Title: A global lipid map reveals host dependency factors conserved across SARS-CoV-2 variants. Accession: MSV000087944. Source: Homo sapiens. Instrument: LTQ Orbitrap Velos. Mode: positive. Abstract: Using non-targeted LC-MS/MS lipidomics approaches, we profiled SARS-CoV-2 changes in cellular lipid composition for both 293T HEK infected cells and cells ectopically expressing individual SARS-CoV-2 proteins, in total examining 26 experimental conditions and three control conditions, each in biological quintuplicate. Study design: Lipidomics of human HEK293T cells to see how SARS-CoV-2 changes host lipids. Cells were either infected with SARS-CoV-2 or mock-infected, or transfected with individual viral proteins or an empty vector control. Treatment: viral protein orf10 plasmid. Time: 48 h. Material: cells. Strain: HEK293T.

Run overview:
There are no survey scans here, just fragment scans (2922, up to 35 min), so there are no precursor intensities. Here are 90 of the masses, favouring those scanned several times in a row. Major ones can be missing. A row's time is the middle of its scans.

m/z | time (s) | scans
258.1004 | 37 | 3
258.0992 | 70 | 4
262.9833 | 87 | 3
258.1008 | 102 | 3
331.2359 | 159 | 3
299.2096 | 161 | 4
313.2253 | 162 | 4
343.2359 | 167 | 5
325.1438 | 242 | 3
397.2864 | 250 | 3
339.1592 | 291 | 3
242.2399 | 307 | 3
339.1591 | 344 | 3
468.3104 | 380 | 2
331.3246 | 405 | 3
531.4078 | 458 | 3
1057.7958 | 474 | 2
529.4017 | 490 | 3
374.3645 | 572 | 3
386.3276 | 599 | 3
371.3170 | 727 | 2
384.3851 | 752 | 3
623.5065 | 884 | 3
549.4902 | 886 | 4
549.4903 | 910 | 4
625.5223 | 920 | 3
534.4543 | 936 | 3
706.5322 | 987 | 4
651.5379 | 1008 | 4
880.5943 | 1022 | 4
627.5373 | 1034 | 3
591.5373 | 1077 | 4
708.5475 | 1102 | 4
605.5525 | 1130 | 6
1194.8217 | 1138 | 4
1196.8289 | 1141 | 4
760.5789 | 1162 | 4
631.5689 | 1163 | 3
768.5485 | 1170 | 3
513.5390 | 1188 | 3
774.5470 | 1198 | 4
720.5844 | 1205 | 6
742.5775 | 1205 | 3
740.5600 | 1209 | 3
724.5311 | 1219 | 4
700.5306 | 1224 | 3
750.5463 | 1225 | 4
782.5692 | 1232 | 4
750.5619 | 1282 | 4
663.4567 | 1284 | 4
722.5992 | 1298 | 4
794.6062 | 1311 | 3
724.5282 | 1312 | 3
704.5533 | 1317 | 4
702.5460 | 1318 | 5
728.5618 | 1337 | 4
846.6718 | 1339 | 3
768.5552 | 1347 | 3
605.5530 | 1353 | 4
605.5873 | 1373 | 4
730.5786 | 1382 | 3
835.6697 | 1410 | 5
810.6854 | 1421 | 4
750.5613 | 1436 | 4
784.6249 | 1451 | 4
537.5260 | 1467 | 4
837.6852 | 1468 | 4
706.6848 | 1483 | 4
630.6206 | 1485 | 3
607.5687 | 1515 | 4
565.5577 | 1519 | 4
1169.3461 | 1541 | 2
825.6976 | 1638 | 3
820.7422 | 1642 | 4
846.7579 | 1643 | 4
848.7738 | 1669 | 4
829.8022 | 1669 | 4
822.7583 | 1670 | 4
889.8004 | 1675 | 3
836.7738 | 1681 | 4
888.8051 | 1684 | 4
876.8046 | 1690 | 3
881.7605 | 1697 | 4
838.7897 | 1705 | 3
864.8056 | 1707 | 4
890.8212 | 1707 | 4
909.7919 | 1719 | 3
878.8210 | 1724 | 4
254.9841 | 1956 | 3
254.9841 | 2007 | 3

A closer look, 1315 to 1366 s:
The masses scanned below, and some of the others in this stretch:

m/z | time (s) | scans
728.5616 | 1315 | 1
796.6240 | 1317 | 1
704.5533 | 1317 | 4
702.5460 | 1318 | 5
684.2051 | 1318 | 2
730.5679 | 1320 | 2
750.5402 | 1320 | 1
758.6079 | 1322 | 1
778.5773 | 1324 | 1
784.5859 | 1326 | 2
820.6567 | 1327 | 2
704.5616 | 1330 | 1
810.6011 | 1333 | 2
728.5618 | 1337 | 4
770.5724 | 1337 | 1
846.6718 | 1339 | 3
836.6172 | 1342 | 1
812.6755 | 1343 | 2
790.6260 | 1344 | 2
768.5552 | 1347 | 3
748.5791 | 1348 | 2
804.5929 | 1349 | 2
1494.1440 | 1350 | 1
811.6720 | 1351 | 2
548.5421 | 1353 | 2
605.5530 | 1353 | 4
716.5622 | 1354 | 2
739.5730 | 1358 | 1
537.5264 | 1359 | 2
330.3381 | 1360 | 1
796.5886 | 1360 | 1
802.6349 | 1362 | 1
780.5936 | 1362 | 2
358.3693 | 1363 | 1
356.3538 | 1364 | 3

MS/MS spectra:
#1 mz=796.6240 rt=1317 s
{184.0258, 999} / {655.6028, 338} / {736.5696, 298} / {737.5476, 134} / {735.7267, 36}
Losses from the precursor: C2H8NO4P to 655.6028. Tentative composition C46H87NO7P+. A better scan would help confirm this.

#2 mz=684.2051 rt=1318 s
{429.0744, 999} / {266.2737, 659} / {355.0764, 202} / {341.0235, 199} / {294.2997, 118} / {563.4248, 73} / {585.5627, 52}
Likely siloxane background ion. A better scan would help confirm this.

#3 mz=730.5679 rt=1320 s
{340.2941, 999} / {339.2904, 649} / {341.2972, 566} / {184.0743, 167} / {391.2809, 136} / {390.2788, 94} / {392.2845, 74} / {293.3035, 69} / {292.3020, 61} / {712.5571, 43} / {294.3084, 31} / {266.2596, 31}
Tentative composition C41H79NO7P+. The selected precursor is its M+2 isotope peak.

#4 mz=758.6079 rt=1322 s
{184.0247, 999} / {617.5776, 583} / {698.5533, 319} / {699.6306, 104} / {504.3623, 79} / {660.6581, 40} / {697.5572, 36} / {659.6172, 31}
Tentative composition C43H85NO7P+.

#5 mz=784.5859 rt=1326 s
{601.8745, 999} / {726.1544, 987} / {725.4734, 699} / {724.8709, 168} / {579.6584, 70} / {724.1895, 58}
Tentative composition C42H84NNaO8P+. A better scan would help confirm this. Some main peaks are unassigned, so the spectrum may be mixed.

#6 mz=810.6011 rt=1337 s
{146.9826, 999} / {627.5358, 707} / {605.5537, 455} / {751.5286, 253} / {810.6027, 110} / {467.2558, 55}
Losses from the precursor: C3H9N to 751.5286. Tentative composition C44H86NNaO8P+. A better scan would help confirm this.

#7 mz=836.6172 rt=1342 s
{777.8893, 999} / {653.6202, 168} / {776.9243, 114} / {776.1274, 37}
Tentative composition C46H88NNaO8P+. A better scan would help confirm this. Some main peaks are unassigned, so the spectrum may be mixed.

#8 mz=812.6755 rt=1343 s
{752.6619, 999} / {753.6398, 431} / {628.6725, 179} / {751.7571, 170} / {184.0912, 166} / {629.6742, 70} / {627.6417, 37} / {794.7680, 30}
Tentative composition C47H92N2O6P+. The selected precursor is its M+1 isotope peak.

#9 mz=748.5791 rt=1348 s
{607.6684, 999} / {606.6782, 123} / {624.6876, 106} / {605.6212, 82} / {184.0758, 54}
Tentative composition C41H81NO8P+. The selected precursor is its M+2 isotope peak.

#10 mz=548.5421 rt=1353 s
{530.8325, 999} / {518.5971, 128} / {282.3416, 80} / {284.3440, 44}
The ion is C36H70NO2+. A better scan would help confirm this. Some main peaks are unassigned, so the spectrum may be mixed.

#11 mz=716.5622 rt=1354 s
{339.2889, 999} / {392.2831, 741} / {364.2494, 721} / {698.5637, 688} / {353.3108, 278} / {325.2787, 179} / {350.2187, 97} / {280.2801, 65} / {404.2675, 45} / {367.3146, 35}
Tentative composition C40H79NO7P+.

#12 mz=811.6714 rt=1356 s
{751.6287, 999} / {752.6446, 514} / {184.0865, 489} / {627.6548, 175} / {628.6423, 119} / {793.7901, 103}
Probably SM 42:3;O2, C47H91N2O6P, as [M+H]+. A better scan would help confirm this.

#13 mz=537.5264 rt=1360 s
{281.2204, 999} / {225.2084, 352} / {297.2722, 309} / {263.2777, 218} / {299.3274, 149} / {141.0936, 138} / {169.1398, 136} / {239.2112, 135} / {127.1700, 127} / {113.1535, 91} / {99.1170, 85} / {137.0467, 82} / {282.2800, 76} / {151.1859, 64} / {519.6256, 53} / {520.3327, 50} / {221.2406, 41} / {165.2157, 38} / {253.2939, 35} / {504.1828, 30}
Fragments with one fitting formula: 137.0467 C5H5N4O+, 99.1170 C7H15+.

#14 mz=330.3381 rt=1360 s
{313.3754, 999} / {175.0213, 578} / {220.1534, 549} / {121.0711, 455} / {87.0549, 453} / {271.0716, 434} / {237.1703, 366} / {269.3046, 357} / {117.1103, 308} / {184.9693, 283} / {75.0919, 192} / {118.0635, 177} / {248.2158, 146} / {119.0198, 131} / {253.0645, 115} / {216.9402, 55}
Tentative composition C20H44NO2+. Some main peaks are unassigned, so the spectrum may be mixed.

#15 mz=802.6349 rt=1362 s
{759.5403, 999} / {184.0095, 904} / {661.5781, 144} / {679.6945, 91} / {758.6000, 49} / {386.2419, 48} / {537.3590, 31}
Tentative composition C45H89NO8P+. A better scan would help confirm this.

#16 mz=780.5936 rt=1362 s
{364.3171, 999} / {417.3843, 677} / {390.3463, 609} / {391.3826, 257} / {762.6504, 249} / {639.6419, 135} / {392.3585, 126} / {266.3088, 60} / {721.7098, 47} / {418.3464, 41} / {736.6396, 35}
Tentative composition C45H83NO7P+. A better scan would help confirm this.

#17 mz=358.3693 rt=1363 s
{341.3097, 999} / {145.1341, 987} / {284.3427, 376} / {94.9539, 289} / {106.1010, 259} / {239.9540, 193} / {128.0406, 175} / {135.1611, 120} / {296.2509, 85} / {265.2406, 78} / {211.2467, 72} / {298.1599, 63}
Tentative composition C22H48NO2+.

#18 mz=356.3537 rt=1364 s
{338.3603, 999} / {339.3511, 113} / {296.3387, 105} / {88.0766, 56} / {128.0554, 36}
The ion is C22H46NO2+. Some main peaks are unassigned, so the spectrum may be mixed.

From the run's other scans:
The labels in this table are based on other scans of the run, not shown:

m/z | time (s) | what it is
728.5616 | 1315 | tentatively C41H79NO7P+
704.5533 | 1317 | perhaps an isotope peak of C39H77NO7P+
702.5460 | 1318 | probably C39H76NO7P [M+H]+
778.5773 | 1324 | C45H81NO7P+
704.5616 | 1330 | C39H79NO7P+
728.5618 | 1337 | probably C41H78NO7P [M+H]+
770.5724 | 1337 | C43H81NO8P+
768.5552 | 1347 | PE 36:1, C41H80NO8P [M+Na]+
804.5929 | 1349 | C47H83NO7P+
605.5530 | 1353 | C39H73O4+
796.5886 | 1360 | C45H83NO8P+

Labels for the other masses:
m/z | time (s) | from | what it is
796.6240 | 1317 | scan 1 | tentatively C46H87NO7P+
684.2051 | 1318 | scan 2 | probably a siloxane background ion
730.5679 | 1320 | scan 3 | perhaps an isotope peak of C41H79NO7P+
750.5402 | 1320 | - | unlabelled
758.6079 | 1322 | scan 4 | tentatively C43H85NO7P+
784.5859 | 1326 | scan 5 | tentatively C42H84NNaO8P+ (the spectrum may be mixed)
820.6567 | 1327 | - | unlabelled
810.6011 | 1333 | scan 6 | tentatively C44H86NNaO8P+
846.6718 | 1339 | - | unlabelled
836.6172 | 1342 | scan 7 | tentatively C46H88NNaO8P+ (the spectrum may be mixed)
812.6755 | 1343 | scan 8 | perhaps an isotope peak of C47H92N2O6P+
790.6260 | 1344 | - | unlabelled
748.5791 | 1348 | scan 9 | perhaps an isotope peak of C41H81NO8P+
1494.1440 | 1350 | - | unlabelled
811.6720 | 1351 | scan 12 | likely SM 42:3;O2, C47H91N2O6P [M+H]+
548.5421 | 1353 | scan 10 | probably C36H70NO2+ (the spectrum may be mixed)
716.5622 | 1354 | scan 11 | tentatively C40H79NO7P+
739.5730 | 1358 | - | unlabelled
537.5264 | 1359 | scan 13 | unlabelled
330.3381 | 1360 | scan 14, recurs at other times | tentatively C20H44NO2+ (the spectrum may be mixed) (perhaps background, or a peak's tail)
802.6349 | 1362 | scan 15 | tentatively C45H89NO8P+
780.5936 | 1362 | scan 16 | tentatively C45H83NO7P+
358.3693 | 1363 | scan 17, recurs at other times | tentatively C22H48NO2+ (perhaps background, or a peak's tail)
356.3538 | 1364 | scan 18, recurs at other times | probably C22H46NO2+ (the spectrum may be mixed) (perhaps background, or a peak's tail)